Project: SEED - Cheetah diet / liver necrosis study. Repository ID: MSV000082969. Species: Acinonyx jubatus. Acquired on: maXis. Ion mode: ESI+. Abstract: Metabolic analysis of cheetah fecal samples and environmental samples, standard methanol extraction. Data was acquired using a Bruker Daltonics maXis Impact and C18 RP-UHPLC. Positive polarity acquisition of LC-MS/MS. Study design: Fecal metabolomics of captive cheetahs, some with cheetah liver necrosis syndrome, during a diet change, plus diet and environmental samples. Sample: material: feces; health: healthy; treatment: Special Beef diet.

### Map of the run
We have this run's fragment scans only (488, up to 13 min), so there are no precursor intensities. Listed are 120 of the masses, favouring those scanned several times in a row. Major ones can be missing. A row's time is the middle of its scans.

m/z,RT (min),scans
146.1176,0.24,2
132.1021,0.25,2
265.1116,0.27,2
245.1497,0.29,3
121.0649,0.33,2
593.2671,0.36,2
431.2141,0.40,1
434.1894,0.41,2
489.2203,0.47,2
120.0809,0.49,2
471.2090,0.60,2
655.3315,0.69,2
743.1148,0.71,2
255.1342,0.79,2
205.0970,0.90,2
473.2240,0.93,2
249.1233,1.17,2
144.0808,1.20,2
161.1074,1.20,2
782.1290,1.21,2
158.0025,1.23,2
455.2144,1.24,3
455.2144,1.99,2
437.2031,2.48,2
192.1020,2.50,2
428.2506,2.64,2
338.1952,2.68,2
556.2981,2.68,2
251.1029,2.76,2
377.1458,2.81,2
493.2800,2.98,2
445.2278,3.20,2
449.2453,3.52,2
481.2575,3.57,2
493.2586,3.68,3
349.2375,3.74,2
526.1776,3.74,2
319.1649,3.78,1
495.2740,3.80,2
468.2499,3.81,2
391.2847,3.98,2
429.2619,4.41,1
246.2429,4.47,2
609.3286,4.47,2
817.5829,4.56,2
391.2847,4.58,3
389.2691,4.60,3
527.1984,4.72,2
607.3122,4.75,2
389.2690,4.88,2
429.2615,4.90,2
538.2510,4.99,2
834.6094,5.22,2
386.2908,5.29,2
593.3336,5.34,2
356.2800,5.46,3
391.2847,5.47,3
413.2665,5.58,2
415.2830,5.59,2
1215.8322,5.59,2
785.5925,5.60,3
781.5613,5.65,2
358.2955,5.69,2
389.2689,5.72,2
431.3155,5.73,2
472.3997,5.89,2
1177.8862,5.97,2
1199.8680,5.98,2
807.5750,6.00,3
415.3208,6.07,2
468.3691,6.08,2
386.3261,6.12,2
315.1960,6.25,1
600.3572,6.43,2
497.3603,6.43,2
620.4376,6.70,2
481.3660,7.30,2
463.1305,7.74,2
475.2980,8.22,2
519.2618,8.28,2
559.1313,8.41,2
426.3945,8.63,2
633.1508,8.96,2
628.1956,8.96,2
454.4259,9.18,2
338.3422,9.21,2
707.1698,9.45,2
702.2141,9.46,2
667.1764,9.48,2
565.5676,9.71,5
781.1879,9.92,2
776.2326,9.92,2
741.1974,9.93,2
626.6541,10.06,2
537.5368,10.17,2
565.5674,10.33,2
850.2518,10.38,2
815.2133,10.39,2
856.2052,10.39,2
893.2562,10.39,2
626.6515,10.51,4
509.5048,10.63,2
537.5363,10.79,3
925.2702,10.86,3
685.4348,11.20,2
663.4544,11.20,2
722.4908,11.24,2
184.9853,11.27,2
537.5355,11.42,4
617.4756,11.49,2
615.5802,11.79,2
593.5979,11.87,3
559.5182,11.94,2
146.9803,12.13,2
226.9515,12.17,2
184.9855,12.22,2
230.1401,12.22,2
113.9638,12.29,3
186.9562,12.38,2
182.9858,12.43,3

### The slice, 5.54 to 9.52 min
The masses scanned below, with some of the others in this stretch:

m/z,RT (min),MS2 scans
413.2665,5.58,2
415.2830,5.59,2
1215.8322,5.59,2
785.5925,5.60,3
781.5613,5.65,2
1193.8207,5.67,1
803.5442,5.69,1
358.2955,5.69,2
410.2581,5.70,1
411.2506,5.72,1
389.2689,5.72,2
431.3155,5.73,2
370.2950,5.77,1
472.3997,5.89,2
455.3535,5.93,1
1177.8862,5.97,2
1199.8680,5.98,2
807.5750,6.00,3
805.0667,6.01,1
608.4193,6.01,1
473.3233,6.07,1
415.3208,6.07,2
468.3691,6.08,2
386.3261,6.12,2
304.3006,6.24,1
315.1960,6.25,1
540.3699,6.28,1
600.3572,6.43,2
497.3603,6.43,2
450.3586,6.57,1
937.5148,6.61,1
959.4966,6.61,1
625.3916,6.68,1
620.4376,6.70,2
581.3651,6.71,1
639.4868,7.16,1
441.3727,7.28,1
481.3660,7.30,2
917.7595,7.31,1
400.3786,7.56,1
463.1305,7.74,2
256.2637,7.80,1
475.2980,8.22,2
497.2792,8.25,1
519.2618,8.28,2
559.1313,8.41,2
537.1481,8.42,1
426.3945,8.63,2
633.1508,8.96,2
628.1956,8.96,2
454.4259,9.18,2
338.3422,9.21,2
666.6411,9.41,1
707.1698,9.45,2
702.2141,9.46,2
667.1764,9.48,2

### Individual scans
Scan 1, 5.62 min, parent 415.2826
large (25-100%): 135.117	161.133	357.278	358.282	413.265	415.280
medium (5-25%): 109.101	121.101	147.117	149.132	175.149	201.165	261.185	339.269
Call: Composition C24H40NaO4+; not identified further. (p = 1.00).
Peaks: 109.101 = C8H13+; 121.101 = C9H13+; 135.117 = C10H15+; 147.117 = C11H15+; 149.132 = C11H17+; 161.133 = C12H17+; 175.149 = C13H19+; 261.185 = C17H25O2+ (C7H15NaO2 lost); 339.269 = C24H35O+; 415.280 = precursor

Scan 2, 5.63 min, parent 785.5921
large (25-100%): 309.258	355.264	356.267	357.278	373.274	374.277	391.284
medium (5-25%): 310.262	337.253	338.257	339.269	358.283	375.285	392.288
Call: Tentative composition C48H81O8+. (p = 0.58).
Peaks: 309.258 = C23H33+; 337.253 = C24H33O+; 339.269 = C24H35O+; 355.264 = C24H35O2+; 357.278 = C24H37O2+; 373.274 = C24H37O3+; 391.284 = C24H39O4+

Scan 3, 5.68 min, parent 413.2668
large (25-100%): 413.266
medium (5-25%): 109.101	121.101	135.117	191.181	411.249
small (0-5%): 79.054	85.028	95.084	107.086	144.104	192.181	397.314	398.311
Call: [M+Na]+ of C24H38O4; a weak lead is 12-Ketolithocholic acid, CC(CCC(=O)O)C1CCC2C3CCC4CC(O)CCC4(C)C3CC(=O)C12C or something close to it. (p = 0.62).
Possible structures for C24H38O4 [M+Na]+ (probability): 12-Ketolithocholic acid, CC(CCC(=O)O)C1CCC2C3CCC4CC(O)CCC4(C)C3CC(=O)C12C, p=0.44; CC(CCC(=O)O)C1CCC2C3CC(=O)C4CC(O)CCC4(C)C3CCC12C, p=0.06; 3a,7k-chenodeoxy-cholic-acid, CC(CCC(=O)O)C1CCC2C3C(=O)CC4CC(O)CCC4(C)C3CCC12C, p=0.05; 7beta-Hydroxy-12-oxo-5beta-cholan-24-oic Acid, CC(CCC(=O)O)C1CCC2C3C(O)CC4CCCCC4(C)C3CC(=O)C12C, p=0.04; 3beta-Hydroxy-11-oxo-5beta-cholan-24-oic Acid, CC(CCC(=O)O)C1CCC2C3CCC4CC(O)CCC4(C)C3C(=O)CC12C, p=0.04; not listed, p=0.37
Peaks: 79.054 = C6H7+; 85.028 = C4H5O2+; 107.086 = C8H11+; 109.101 = C8H13+; 121.101 = C9H13+; 135.117 = C10H15+; 413.266 = precursor

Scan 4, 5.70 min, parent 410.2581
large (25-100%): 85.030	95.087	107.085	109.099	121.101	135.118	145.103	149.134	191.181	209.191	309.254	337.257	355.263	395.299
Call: Fragments with one fitting formula: 121.101 C9H13+, 107.085 C8H11+. Formula: undetermined. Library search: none.

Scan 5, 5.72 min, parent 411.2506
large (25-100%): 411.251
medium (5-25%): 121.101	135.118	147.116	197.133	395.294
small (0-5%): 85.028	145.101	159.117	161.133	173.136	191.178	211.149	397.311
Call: Tentative composition C24H36NaO4+. (p = 0.78).
Peaks: 85.028 = C4H5O2+; 121.101 = C9H13+; 135.118 = C10H15+; 145.101 = C11H13+; 159.117 = C12H15+; 161.133 = C12H17+; 197.133 = C15H17+; 211.149 = C16H19+; 411.251 = precursor

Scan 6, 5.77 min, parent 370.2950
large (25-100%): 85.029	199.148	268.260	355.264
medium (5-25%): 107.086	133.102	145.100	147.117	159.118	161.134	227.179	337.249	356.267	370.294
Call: Composition C21H40NO4+; not identified further. A better scan would help confirm this.

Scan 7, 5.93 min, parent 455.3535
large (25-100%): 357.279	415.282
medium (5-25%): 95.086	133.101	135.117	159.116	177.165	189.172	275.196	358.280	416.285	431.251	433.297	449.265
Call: Fragments with one fitting formula: 135.117 C10H15+, 133.101 C10H13+, 95.086 C7H11+. Formula: undetermined. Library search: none.

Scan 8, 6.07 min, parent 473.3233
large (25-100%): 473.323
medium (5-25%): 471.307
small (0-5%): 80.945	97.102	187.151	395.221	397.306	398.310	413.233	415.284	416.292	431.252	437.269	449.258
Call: Tentative composition C27H46NaO5+.

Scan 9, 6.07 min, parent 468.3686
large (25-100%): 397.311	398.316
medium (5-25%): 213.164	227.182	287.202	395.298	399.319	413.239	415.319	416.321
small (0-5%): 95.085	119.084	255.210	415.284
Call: [M+NH4]+ of C27H46O5; probably trihydroxycholestanoic acid, CC(CCCC(C)C1CCC2C3C(O)CC4CC(O)CCC4(C)C3CC(O)C12C)C(=O)O or a near isomer. (p = 0.76). Class: Steroids and steroid derivatives. A better scan would help confirm this.
Possible structures for C27H46O5 [M+NH4]+ (probability): trihydroxycholestanoic acid, CC(CCCC(C)C1CCC2C3C(O)CC4CC(O)CCC4(C)C3CC(O)C12C)C(=O)O, p=0.10; CCCC1C(O)C2C(CC(O)C3(C)C(C(C)CCC(=O)O)CCC23)C2(C)CCC(O)CC12, p=0.06; 1beta,3alpha,7alpha-trihydroxy-5beta-cholestan-26-oic acid, CC(CCCC(C)C1CCC2C3C(O)CC4CC(O)CC(O)C4(C)C3CCC12C)C(=O)O, p=0.05; CC(CCCC(C)C1CC(O)C2C3C(O)CC4CC(O)CCC4(C)C3CCC12C)C(=O)O, p=0.04; not listed, p=0.75
Peaks: 213.164 = C16H21+; 397.311 = C27H41O2+

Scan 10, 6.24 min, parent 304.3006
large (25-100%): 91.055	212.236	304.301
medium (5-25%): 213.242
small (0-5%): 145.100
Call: [M]+ of C21H38N; probably Benzododecinium, CCCCCCCCCCCC[N+](C)(C)Cc1ccccc1 or a near isomer. (p = 0.90). Class: Benzene and substituted derivatives. A better scan would help confirm this.
Peaks: 91.055 = C7H7+; 304.301 = precursor

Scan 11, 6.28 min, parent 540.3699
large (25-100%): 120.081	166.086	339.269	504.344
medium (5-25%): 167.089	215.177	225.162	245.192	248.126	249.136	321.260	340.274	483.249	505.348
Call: [M+H]+ of C33H49NO5; probably Phe-DCA, CC(CCC(=O)NC(Cc1ccccc1)C(=O)O)C1CCC2C3CCC4CC(O)CCC4(C)C3CC(O)C12C or a near isomer. (p = 0.84). Class: Steroids and steroid derivatives. A better scan would help confirm this.
Possible structures for C33H49NO5 [M+H]+ (probability): Phe-DCA, CC(CCC(=O)NC(Cc1ccccc1)C(=O)O)C1CCC2C3CCC4CC(O)CCC4(C)C3CC(O)C12C, p=0.29; Phenylalanine conjugated chenodeoxycholic acid, CC(CCC(=O)NC(Cc1ccccc1)C(=O)O)C1CCC2C3C(O)CC4CC(O)CCC4(C)C3CCC12C, p=0.07; not listed, p=0.64
Peaks: 120.081 = C8H10N+; 166.086 = C9H12NO2+; 339.269 = C24H35O+

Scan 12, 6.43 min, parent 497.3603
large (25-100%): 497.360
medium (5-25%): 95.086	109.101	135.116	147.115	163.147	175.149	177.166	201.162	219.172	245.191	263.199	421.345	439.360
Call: C30H50NaO4+; most likely C30H50O4 as [M+Na]+. No structure assigned. (p = 0.80).
Peaks: 95.086 = C7H11+; 109.101 = C8H13+; 175.149 = C13H19+; 219.172 = C13H24NaO+; 245.191 = C17H25O+; 263.199 = C15H28NaO2+; 421.345 = C28H46NaO+ (C2H4O3 lost); 497.360 = precursor

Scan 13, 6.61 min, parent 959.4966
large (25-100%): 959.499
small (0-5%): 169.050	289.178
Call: C49H76NaO17+; most likely C49H76O17 as [M+Na]+. No structure assigned. This ion alone may not settle the call. (p = 0.90).
Peaks: 169.050 = C8H9O4+; 289.178 = C16H26NaO3+; 959.499 = precursor

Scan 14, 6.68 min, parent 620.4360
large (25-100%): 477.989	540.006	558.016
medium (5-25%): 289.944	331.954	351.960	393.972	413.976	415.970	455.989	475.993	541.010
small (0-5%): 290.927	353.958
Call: Tentative composition C32H62NO10+. The call may need more than this one scan. Much of the strong signal is not assigned to this ion.

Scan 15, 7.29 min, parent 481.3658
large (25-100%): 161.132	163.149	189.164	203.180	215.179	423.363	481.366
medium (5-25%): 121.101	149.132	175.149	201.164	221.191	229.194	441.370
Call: C30H50NaO3+; most likely C30H50O3 as [M+Na]+. No structure assigned. (p = 0.86).
Peaks: 121.101 = C9H13+; 149.132 = C11H17+; 161.132 = C12H17+; 163.149 = C12H19+; 175.149 = C13H19+; 189.164 = C14H21+; 201.164 = C15H21+; 203.180 = C15H23+; 215.179 = C16H23+; 423.363 = C30H47O+; 481.366 = precursor

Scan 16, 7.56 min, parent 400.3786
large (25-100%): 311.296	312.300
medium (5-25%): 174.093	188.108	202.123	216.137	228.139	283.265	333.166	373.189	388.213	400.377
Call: Tentative composition C24H50NO3+. (p = 0.90).
Possible structures for C24H50NO3 [M]+ (probability): 2-hydroxyethyl-dimethyl-(2-octadecanoyloxyethyl)azanium, CCCCCCCCCCCCCCCCCC(=O)OCC[N+](C)(C)CCO, p=0.42; not listed, p=0.58
Peaks: 311.296 = C20H39O2+ (C4H11NO lost); 400.377 = precursor

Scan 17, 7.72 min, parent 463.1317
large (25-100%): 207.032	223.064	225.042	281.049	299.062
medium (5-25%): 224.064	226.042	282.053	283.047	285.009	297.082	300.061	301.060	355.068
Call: Formula: undetermined. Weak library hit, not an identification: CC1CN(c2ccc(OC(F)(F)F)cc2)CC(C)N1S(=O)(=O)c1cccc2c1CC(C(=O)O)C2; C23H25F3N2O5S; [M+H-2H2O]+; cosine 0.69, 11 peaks.

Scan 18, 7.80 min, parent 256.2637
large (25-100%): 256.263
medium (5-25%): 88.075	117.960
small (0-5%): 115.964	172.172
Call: C16H34NO+; most likely C16H33NO as [M+H]+. No structure assigned. (p = 0.82).
Possible structures for C16H33NO [M+H]+ (probability): Palmitamide, CCCCCCCCCCCCCCCC(N)=O, p=0.27; not listed, p=0.73
Peaks: 88.075 = C4H10NO+ (C12H24 lost); 256.263 = precursor

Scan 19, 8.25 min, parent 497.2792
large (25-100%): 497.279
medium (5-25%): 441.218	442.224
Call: Tentatively bis(2,4-ditert-butylphenyl) hydrogen phosphate, CC(C)(C)c1ccc(OP(=O)(O)Oc2ccc(C(C)(C)C)cc2C(C)(C)C)c(C(C)(C)C)c1 (C28H43O4P, [M+Na]+). (p = 0.54). Class: Organic phosphoric acids and derivatives. This ion alone may not settle the call.
Peaks: 441.218 = C24H35NaO4P+ (C4H8 lost); 497.279 = precursor

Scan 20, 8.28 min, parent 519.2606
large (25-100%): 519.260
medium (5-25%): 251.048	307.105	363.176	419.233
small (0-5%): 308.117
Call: Elutes with scan 19, and the two masses fit one molecule, C28H43O4P, as [M+Na]+ there and [M+2Na-H]+ here. Going by this scan only: Tentative composition C32H36N2NaO3+. This ion alone may not settle the call. (p = 0.58).
Peaks: 307.105 = C16H16N2NaO3+; 363.176 = C27H23O+ (C5H13N2NaO2 lost); 419.233 = C26H31N2O3+ (C6H5Na lost); 519.260 = precursor

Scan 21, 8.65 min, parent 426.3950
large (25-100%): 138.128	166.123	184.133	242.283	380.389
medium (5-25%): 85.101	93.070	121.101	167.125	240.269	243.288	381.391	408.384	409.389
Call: C26H52NO3+; most likely C26H51NO3 as [M+H]+. No structure assigned. (p = 0.99). Class: Fatty Acyls.
Possible structures for C26H51NO3 [M+H]+ (probability): CCCCCCCCCCCCCCCCNC(=O)CCCCCCCCC(=O)O (in silico), p=0.18; not listed, p=0.82
Peaks: 85.101 = C6H13+; 93.070 = C7H9+; 121.101 = C9H13+; 138.128 = C9H16N+; 166.123 = C10H16NO+; 184.133 = C10H18NO2+; 240.269 = C16H34N+ (C10H18O3 lost); 380.389 = C25H50NO+ (CH2O2 lost); 408.384 = C26H50NO2+ (H2O lost)

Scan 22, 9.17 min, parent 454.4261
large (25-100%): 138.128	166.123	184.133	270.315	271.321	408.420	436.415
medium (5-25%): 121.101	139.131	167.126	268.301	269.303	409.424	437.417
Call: [M+H]+ of C28H55NO3; a weak lead is 10-(octadecylamino)-10-oxodecanoic acid, CCCCCCCCCCCCCCCCCCNC(=O)CCCCCCCCC(=O)O or something close to it. (p = 0.69). Class: Fatty Acyls.
Peaks: 121.101 = C9H13+; 138.128 = C9H16N+; 166.123 = C10H16NO+; 184.133 = C10H18NO2+; 270.315 = C18H40N+ (C10H16O3 lost); 408.420 = C27H54NO+ (CH2O2 lost); 436.415 = C28H54NO2+ (H2O lost)

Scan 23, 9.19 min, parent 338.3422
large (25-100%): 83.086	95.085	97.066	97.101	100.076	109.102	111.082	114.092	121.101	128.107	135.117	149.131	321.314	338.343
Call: C22H44NO+; most likely C22H43NO as [M+H]+. No structure assigned. (p = 0.96). Class: Fatty Acyls.
Peaks: 83.086 = C6H11+; 95.085 = C7H11+; 97.066 = C6H9O+; 97.101 = C7H13+; 100.076 = C5H10NO+; 109.102 = C8H13+; 114.092 = C6H12NO+; 121.101 = C9H13+; 128.107 = C7H14NO+; 135.117 = C10H15+; 321.314 = C22H41O+ (NH3 lost); 338.343 = precursor

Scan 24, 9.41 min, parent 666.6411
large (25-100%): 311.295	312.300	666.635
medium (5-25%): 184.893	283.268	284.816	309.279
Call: Reads as siloxane background ion. A better scan would help confirm this. (p = 0.93)

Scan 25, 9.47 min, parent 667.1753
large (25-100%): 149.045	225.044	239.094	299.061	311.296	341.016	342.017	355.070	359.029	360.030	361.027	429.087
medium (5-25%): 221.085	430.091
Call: Fragments with one fitting formula: 149.045 C5H9O5+. Formula: undetermined. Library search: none.

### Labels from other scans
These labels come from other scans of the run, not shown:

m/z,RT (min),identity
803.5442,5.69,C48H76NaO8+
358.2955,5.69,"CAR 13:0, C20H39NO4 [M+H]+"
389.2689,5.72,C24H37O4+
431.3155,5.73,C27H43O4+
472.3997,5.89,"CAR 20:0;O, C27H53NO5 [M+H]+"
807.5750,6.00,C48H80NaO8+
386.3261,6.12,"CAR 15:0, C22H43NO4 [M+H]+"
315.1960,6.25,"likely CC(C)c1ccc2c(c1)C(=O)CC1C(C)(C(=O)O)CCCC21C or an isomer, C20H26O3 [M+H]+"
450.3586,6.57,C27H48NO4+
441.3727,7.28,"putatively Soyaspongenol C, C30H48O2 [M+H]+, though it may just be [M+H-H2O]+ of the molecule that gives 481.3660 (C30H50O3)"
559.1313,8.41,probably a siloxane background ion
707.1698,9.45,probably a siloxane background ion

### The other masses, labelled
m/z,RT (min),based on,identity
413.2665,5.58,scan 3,"tentatively 12-Ketolithocholic acid or an isomer, C24H38O4 [M+Na]+"
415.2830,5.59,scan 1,C24H40NaO4+
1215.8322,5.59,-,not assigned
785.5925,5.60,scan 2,tentatively C48H81O8+
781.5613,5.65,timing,probably [2M+H]+ of the molecule that gives 413.2665 (tentatively 12-Ketolithocholic acid or an isomer)
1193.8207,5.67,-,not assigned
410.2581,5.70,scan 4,not assigned
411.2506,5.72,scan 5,tentatively C24H36NaO4+
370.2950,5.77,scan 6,probably C21H40NO4+
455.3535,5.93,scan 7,not assigned
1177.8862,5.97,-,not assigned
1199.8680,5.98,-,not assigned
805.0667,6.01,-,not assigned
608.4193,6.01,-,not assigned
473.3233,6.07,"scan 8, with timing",probably [M+Na]+ of the molecule that gives 468.3691 (likely trihydroxycholestanoic acid or an isomer)
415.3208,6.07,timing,probably [M+H-2H2O]+ of the molecule that gives 468.3691 (likely trihydroxycholestanoic acid or an isomer)
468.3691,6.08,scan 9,"likely trihydroxycholestanoic acid or an isomer, C27H46O5 [M+NH4]+"
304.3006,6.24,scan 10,"likely Benzododecinium or an isomer, C21H38N [M]+, usually a lab contaminant"
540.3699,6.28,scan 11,"likely Phe-DCA or an isomer, C33H49NO5 [M+H]+"
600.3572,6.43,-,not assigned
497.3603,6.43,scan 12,probably C30H50O4 [M+Na]+
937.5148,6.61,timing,probably [M+H]+ of the molecule that gives 959.4966 (C49H76O17)
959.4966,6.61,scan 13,probably C49H76O17 [M+Na]+
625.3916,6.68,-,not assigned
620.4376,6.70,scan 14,tentatively C32H62NO10+ (the spectrum may be mixed)
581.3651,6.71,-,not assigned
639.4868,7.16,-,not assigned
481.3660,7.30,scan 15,probably C30H50O3 [M+Na]+
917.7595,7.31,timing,probably [2M+H]+ of the molecule that gives 481.3660 (C30H50O3)
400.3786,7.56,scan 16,tentatively C24H50NO3+
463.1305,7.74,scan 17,not assigned
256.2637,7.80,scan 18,probably C16H33NO [M+H]+
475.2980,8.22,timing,"probably [M+H]+ of the molecule that gives 497.2792 (C28H43O4P), usually a lab contaminant"
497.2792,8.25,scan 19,"tentatively bis(2,4-ditert-butylphenyl) hydrogen phosphate, C28H43O4P [M+Na]+, usually a lab contaminant"
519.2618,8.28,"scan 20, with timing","tentatively C32H36N2NaO3+, though it may just be [M+2Na-H]+ of the molecule that gives 497.2792 (C28H43O4P), usually a lab contaminant"
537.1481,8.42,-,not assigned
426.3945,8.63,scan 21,probably C26H51NO3 [M+H]+
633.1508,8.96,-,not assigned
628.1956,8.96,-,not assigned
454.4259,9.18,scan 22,"tentatively 10-(octadecylamino)-10-oxodecanoic acid or an isomer, C28H55NO3 [M+H]+, usually a lab contaminant"
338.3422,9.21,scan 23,probably C22H43NO [M+H]+
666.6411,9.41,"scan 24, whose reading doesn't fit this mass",not assigned
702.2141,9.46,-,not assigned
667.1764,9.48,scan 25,not assigned

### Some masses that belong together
- At 5.58 min, 2 masses probably come from one molecule, tentatively 12-Ketolithocholic acid or an isomer (C24H38O4): 413.2665 [M+Na]+ and 781.5613 [2M+H]+.
- At 6.08 min, 3 masses probably come from one molecule, likely trihydroxycholestanoic acid or an isomer (C27H46O5): 468.3691 [M+NH4]+, 473.3233 [M+Na]+ and 415.3208 [M+H-2H2O]+.
- At 6.61 min, 2 masses probably come from one molecule, C49H76O17: 959.4966 [M+Na]+ and 937.5148 [M+H]+.
- At 7.30 min, 2 masses probably come from one molecule, C30H50O3: 481.3660 [M+Na]+ and 917.7595 [2M+H]+.
- At 8.25 min, 2 masses probably come from one molecule, tentatively bis(2,4-ditert-butylphenyl) hydrogen phosphate (C28H43O4P), usually a lab contaminant: 497.2792 [M+Na]+ and 475.2980 [M+H]+.